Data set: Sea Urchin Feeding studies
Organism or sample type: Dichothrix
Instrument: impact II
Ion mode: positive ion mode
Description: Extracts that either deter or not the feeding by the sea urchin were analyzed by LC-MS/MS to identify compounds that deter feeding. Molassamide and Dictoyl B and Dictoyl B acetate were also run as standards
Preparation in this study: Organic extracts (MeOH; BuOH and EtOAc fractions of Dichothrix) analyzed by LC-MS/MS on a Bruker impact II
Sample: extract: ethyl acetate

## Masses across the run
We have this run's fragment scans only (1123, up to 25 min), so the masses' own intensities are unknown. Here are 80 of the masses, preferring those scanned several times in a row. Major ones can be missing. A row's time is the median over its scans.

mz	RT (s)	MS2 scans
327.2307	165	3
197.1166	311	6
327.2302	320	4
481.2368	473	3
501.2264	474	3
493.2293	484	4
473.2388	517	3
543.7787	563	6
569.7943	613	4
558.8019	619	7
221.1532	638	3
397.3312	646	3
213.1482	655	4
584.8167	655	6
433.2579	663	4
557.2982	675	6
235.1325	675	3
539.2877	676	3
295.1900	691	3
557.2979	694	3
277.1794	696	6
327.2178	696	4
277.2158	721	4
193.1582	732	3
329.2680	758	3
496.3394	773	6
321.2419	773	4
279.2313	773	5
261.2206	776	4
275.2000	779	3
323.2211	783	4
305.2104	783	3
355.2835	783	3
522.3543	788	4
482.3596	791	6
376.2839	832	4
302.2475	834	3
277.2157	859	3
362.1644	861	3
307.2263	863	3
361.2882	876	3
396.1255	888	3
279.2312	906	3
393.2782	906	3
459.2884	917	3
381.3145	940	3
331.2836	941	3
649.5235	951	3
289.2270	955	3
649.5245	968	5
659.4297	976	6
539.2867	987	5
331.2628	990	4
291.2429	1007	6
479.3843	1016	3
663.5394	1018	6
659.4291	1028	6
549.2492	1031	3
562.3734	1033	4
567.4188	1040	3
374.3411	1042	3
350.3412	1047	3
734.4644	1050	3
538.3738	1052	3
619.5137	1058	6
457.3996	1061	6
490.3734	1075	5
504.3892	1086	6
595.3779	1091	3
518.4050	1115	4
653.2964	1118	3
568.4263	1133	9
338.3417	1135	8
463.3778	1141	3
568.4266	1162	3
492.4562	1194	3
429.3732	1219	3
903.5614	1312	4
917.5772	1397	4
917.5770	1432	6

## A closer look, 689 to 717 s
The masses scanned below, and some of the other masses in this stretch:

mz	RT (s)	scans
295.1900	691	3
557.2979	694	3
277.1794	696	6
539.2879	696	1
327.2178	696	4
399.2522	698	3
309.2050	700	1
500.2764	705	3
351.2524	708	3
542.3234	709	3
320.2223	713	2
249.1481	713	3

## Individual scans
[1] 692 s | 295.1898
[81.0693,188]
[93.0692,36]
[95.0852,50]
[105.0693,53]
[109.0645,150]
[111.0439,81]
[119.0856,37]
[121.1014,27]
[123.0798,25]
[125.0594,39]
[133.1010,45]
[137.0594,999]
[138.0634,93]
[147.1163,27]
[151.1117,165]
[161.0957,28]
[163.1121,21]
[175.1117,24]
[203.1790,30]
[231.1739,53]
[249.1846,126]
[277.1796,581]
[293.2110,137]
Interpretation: Likely formula C17H26O4 ([M+H]+, ion C17H27O4+).
Peaks: 277.1796 C17H25O3+ (H2O lost); 249.1846 C16H25O2+ (CH2O2 lost); 231.1739 C16H23O+ (CH2O2 + H2O lost); 151.1117 C10H15O+ (C7H12O3 lost); 137.0594 C8H9O2+ (C9H18O2 lost); 133.1010 C10H13+ (C7H14O4 lost); 111.0439 C6H7O2+ (C11H20O2 lost); 109.0645 C7H9O+ (C10H18O3 lost); 105.0693 C8H9+ (C9H18O4 lost); 95.0852 C7H11+; 81.0693 C6H9+

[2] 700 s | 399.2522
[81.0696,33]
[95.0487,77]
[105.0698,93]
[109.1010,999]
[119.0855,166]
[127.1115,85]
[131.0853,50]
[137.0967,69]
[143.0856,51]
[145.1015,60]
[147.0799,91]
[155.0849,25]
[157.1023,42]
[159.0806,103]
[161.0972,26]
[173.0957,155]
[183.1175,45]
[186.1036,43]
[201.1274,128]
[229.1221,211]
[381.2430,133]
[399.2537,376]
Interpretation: Likely formula C25H34O4 ([M+H]+, ion C25H35O4+). Likely class: Prenol lipids.
Peaks: 399.2537 C25H35O4+ (precursor); 381.2430 C25H33O3+ (H2O lost); 229.1221 C15H17O2+ (C10H18O2 lost); 201.1274 C14H17O+ (C11H18O3 lost); 173.0957 C12H13O+; 159.0806 C11H11O+; 147.0799 C10H11O+; 145.1015 C11H13+; 143.0856 C11H11+; 137.0967 C9H13O+; 131.0853 C10H11+; 127.1115 C8H15O+; 119.0855 C9H11+; 109.1010 C8H13+; 105.0698 C8H9+; 95.0487 C6H7O+

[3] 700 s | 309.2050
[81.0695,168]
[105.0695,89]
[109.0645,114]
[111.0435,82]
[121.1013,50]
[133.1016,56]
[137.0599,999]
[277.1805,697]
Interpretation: Likely formula C18H28O4 ([M+H]+, ion C18H29O4+).
Peaks: 137.0599 C8H9O2+ (C10H20O2 lost); 133.1016 C10H13+ (C8H16O4 lost); 121.1013 C9H13+ (C9H16O4 lost); 111.0435 C6H7O2+ (C12H22O2 lost); 109.0645 C7H9O+; 105.0695 C8H9+; 81.0695 C6H9+

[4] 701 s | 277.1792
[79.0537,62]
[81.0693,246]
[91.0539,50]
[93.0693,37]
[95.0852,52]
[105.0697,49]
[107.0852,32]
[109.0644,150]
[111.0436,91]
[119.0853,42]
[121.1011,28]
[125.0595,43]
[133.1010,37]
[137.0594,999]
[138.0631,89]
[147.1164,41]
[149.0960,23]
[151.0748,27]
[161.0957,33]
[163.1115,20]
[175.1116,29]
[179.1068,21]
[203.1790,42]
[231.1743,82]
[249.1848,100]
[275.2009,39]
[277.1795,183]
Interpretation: Elutes with scan 1, and together they fit one molecule, C17H26O4, as [M+H]+ there and [M+H-H2O]+ here. The ion is then C17H25O3+.
Peaks: 277.1795 C17H25O3+ (precursor); 249.1848 C16H25O2+ (CO lost); 231.1743 C16H23O+ (CH2O2 lost); 203.1790 C15H23+ (C2H2O3 lost); 147.1164 C11H15+ (C6H10O3 lost); 137.0594 C8H9O2+ (C9H16O lost); 125.0595 C7H9O2+ (C10H16O lost); 119.0853 C9H11+ (C8H14O3 lost); 111.0436 C6H7O2+ (C11H18O lost); 109.0644 C7H9O+ (C10H16O2 lost); 105.0697 C8H9+ (C9H16O3 lost); 95.0852 C7H11+ (C10H14O3 lost); 91.0539 C7H7+ (C10H18O3 lost); 81.0693 C6H9+ (C11H16O3 lost); 79.0537 C6H7+ (C11H18O3 lost)

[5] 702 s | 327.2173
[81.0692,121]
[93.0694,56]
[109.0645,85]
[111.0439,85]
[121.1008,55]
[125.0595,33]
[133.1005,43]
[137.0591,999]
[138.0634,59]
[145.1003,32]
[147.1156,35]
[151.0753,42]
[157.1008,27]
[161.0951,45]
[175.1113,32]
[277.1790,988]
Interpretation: Ion formula probably C18H31O5+.
Structure candidates for C18H30O5 [M+H]+, most likely first: 11-(2-methoxy-3,4-dimethyl-5-oxofuran-2-yl)undecanoic acid, COC1(CCCCCCCCCCC(=O)O)OC(=O)C(C)=C1C, p=0.23; COC(=O)CCCCCCCCCCC1(O)OC(=O)C(C)=C1C, p=0.06; not listed, p=0.71
Peaks: 277.1790 C17H25O3+; 161.0951 C11H13O+; 151.0753 C9H11O2+ (C9H20O3 lost); 137.0591 C8H9O2+ (C10H22O3 lost); 133.1005 C10H13+ (C8H18O5 lost); 121.1008 C9H13+; 111.0439 C6H7O2+; 109.0645 C7H9O+; 93.0694 C7H9+; 81.0692 C6H9+

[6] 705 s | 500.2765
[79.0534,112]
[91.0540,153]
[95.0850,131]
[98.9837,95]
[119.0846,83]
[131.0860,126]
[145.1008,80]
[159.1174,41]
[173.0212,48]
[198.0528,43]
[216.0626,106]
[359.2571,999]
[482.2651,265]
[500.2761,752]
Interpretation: Level 3: LPE 20:5 | C25H42NO7P | [M+H]+. Double-bond position and branching are not determined.
Peaks: 500.2761 C25H43NO7P+ (precursor); 482.2651 C25H41NO6P+ (H2O lost); 359.2571 C23H35O3+ (C2H8NO4P lost); 216.0626 C5H15NO6P+; 198.0528 C5H13NO5P+; 173.0212 C3H10O6P+; 145.1008 C11H13+; 131.0860 C10H11+; 119.0846 C9H11+; 98.9837 H4O4P+; 95.0850 C7H11+; 91.0540 C7H7+; 79.0534 C6H7+

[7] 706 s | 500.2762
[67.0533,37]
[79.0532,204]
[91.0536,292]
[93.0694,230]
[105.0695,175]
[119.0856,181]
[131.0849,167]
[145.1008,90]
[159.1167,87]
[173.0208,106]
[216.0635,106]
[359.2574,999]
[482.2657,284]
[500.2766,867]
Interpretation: Lipid: LPE 20:5 (C25H42NO7P, [M+H]+).
Peaks: 500.2766 C25H43NO7P+ (precursor); 482.2657 C25H41NO6P+ (H2O lost); 359.2574 C23H35O3+ (C2H8NO4P lost); 216.0635 C5H15NO6P+; 173.0208 C3H10O6P+; 159.1167 C12H15+; 145.1008 C11H13+; 131.0849 C10H11+; 119.0856 C9H11+; 105.0695 C8H9+; 93.0694 C7H9+; 91.0536 C7H7+; 79.0532 C6H7+

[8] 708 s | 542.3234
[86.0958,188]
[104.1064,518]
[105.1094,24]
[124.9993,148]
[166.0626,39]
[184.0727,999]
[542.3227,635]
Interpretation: lysophosphatidylcholine; LPC 20:5; C28H48NO7P; [M+H]+. Double-bond position and branching are not determined.
Peaks: 542.3227 C28H49NO7P+ (precursor); 184.0727 C5H15NO4P+; 124.9993 C2H6O4P+; 104.1064 C5H14NO+; 86.0958 C5H12N+

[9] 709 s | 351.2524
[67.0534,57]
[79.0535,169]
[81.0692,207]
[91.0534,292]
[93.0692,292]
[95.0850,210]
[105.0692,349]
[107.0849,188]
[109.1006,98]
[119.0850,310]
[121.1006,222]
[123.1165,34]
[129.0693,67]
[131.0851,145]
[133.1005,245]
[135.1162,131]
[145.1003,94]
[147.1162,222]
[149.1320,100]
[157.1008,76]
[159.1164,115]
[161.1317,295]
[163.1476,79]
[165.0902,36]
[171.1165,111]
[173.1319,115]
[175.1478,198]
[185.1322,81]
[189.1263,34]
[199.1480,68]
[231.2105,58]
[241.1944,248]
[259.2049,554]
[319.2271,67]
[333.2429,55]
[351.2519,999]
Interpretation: Likely the lipid MG 18:4 (C21H34O4, [M+H]+).
Peaks: 351.2519 C21H35O4+ (precursor); 333.2429 C21H33O3+ (H2O lost); 319.2271 C20H31O3+ (CH4O lost); 259.2049 C18H27O+ (C3H8O3 lost); 241.1944 C18H25+; 231.2105 C17H27+ (C4H8O4 lost); 189.1263 C13H17O+ (C8H18O3 lost); 185.1322 C14H17+; 175.1478 C13H19+ (C8H16O4 lost); 173.1319 C13H17+ (C8H18O4 lost); 171.1165 C13H15+; 165.0902 C10H13O2+ (C11H22O2 lost); 163.1476 C12H19+ (C9H16O4 lost); 161.1317 C12H17+ (C9H18O4 lost); 159.1164 C12H15+ (C9H20O4 lost); 157.1008 C12H13+; 149.1320 C11H17+; 147.1162 C11H15+; 145.1003 C11H13+; 135.1162 C10H15+; 133.1005 C10H13+; 131.0851 C10H11+; 129.0693 C10H9+; 123.1165 C9H15+; 121.1006 C9H13+; 119.0850 C9H11+; 109.1006 C8H13+; 107.0849 C8H11+; 105.0692 C8H9+; 95.0850 C7H11+; 93.0692 C7H9+; 91.0534 C7H7+; 81.0692 C6H9+; 79.0535 C6H7+; 67.0534 C5H7+

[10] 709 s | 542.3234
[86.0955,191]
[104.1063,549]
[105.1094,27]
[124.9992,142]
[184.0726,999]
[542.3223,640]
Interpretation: Lipid: LPC 20:5 (C28H48NO7P, [M+H]+). The chain is known only by its carbons and double bonds.
Peaks: 542.3223 C28H49NO7P+ (precursor); 184.0726 C5H15NO4P+; 124.9992 C2H6O4P+; 104.1063 C5H14NO+; 86.0955 C5H12N+

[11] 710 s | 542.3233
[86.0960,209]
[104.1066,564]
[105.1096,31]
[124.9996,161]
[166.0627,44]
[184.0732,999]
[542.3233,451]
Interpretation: lysophosphatidylcholine; LPC 20:5; C28H48NO7P; [M+H]+. Double-bond position and branching are not determined.
Peaks: 542.3233 C28H49NO7P+ (precursor); 184.0732 C5H15NO4P+; 166.0627 C5H13NO3P+; 124.9996 C2H6O4P+; 104.1066 C5H14NO+; 86.0960 C5H12N+

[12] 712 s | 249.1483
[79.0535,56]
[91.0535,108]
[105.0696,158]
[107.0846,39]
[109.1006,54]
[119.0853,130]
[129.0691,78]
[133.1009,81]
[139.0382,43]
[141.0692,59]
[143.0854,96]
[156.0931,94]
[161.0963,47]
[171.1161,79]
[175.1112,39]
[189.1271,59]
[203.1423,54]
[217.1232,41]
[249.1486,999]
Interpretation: Composition C15H21O3+; not identified further. Likely class: Pyrans.
Peaks: 249.1486 C15H21O3+ (precursor); 203.1423 C14H19O+ (CH2O2 lost); 189.1271 C13H17O+ (C2H4O2 lost); 175.1112 C12H15O+ (C3H6O2 lost); 171.1161 C13H15+ (C2H6O3 lost); 161.0963 C11H13O+ (C4H8O2 lost); 156.0931 C12H12+•; 143.0854 C11H11+ (C4H10O3 lost); 139.0382 C7H7O3+ (C8H14 lost); 133.1009 C10H13+ (C5H8O3 lost); 129.0691 C10H9+ (C5H12O3 lost); 119.0853 C9H11+ (C6H10O3 lost); 109.1006 C8H13+ (C7H8O3 lost); 107.0846 C8H11+ (C7H10O3 lost); 105.0696 C8H9+ (C7H12O3 lost); 91.0535 C7H7+ (C8H14O3 lost); 79.0535 C6H7+ (C9H14O3 lost)

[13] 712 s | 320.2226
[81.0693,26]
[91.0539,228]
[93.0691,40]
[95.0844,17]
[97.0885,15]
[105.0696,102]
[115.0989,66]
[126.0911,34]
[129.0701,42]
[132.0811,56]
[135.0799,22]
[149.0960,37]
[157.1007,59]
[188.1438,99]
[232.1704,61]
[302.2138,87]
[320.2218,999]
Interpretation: Composition C19H30NO3+; not identified further.
Peaks: 320.2218 C19H30NO3+ (precursor); 188.1438 C13H18N+ (C6H12O3 lost); 157.1007 C12H13+ (C7H17NO3 lost); 149.0960 C10H13O+ (C9H17NO2 lost); 135.0799 C9H11O+ (C10H19NO2 lost); 132.0811 C9H10N+ (C10H20O3 lost); 129.0701 C10H9+ (C9H21NO3 lost); 126.0911 C7H12NO+ (C12H18O2 lost); 105.0696 C8H9+; 95.0844 C7H11+; 93.0691 C7H9+; 91.0539 C7H7+; 81.0693 C6H9+

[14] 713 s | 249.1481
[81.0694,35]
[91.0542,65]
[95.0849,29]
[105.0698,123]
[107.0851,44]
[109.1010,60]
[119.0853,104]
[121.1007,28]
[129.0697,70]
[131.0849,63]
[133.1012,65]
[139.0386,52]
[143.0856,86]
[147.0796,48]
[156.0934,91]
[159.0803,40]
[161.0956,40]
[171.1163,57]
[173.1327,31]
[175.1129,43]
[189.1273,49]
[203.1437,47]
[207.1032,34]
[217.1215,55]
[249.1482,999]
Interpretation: Composition C15H21O3+; not identified further. Likely class: Pyrans.
Peaks: 249.1482 C15H21O3+ (precursor); 217.1215 C14H17O2+ (CH4O lost); 189.1273 C13H17O+ (C2H4O2 lost); 173.1327 C13H17+ (C2H4O3 lost); 171.1163 C13H15+ (C2H6O3 lost); 161.0956 C11H13O+ (C4H8O2 lost); 159.0803 C11H11O+ (C4H10O2 lost); 156.0934 C12H12+•; 147.0796 C10H11O+ (C5H10O2 lost); 143.0856 C11H11+ (C4H10O3 lost); 139.0386 C7H7O3+ (C8H14 lost); 133.1012 C10H13+ (C5H8O3 lost); 131.0849 C10H11+ (C5H10O3 lost); 129.0697 C10H9+ (C5H12O3 lost); 121.1007 C9H13+ (C6H8O3 lost); 119.0853 C9H11+ (C6H10O3 lost); 109.1010 C8H13+ (C7H8O3 lost); 107.0851 C8H11+ (C7H10O3 lost); 105.0698 C8H9+ (C7H12O3 lost); 95.0849 C7H11+ (C8H10O3 lost); 91.0542 C7H7+ (C8H14O3 lost); 81.0694 C6H9+ (C9H12O3 lost)

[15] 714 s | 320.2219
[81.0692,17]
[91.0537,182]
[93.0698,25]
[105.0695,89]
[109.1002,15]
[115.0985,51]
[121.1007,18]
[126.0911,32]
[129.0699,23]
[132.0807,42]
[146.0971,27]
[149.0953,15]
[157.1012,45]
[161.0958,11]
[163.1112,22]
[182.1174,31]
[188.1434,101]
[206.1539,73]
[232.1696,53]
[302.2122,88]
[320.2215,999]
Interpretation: Composition C19H30NO3+; not identified further.
Peaks: 320.2215 C19H30NO3+ (precursor); 232.1696 C15H22NO+ (C4H8O2 lost); 206.1539 C13H20NO+ (C6H10O2 lost); 188.1434 C13H18N+ (C6H12O3 lost); 182.1174 C10H16NO2+ (C9H14O lost); 163.1112 C11H15O+ (C8H15NO2 lost); 161.0958 C11H13O+ (C8H17NO2 lost); 157.1012 C12H13+ (C7H17NO3 lost); 149.0953 C10H13O+ (C9H17NO2 lost); 132.0807 C9H10N+ (C10H20O3 lost); 129.0699 C10H9+ (C9H21NO3 lost); 126.0911 C7H12NO+ (C12H18O2 lost); 121.1007 C9H13+ (C10H17NO3 lost); 109.1002 C8H13+; 105.0695 C8H9+; 93.0698 C7H9+; 91.0537 C7H7+; 81.0692 C6H9+

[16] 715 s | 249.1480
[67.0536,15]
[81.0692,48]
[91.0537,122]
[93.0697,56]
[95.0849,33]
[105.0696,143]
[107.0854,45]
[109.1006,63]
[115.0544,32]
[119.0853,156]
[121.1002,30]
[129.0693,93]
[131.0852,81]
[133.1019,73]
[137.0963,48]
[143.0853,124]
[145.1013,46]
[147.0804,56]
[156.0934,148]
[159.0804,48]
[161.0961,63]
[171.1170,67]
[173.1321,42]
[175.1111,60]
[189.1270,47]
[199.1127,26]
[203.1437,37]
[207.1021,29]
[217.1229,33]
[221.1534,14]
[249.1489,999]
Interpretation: Composition C15H21O3+; not identified further. Likely class: Pyrans.
Peaks: 249.1489 C15H21O3+ (precursor); 221.1534 C14H21O2+ (CO lost); 189.1270 C13H17O+ (C2H4O2 lost); 175.1111 C12H15O+ (C3H6O2 lost); 173.1321 C13H17+ (C2H4O3 lost); 171.1170 C13H15+ (C2H6O3 lost); 161.0961 C11H13O+ (C4H8O2 lost); 159.0804 C11H11O+ (C4H10O2 lost); 156.0934 C12H12+•; 147.0804 C10H11O+ (C5H10O2 lost); 145.1013 C11H13+ (C4H8O3 lost); 143.0853 C11H11+ (C4H10O3 lost); 137.0963 C9H13O+ (C6H8O2 lost); 131.0852 C10H11+ (C5H10O3 lost); 129.0693 C10H9+ (C5H12O3 lost); 121.1002 C9H13+ (C6H8O3 lost); 119.0853 C9H11+ (C6H10O3 lost); 115.0544 C9H7+ (C6H14O3 lost); 109.1006 C8H13+ (C7H8O3 lost); 107.0854 C8H11+ (C7H10O3 lost); 105.0696 C8H9+ (C7H12O3 lost); 95.0849 C7H11+ (C8H10O3 lost); 93.0697 C7H9+ (C8H12O3 lost); 91.0537 C7H7+ (C8H14O3 lost); 81.0692 C6H9+ (C9H12O3 lost); 67.0536 C5H7+ (C10H14O3 lost)

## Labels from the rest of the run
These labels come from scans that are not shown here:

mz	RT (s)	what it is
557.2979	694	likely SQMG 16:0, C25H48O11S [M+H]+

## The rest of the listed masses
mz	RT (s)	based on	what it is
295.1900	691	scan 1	probably C17H26O4 [M+H]+
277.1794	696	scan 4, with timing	probably [M+H-H2O]+ of the molecule that gives 295.1900 (C17H26O4)
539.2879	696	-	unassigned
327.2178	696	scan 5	tentatively C18H31O5+
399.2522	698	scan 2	probably C25H34O4 [M+H]+
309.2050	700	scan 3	probably C18H28O4 [M+H]+
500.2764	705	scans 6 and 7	LPE 20:5, C25H42NO7P [M+H]+
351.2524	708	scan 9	likely MG 18:4, C21H34O4 [M+H]+
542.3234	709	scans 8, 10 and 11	LPC 20:5, C28H48NO7P [M+H]+
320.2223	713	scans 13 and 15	C19H30NO3+
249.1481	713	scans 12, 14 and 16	C15H21O3+

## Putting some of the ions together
- At 691 s, 2 masses probably come from one molecule, C17H26O4: 295.1900 [M+H]+ and 277.1794 [M+H-H2O]+.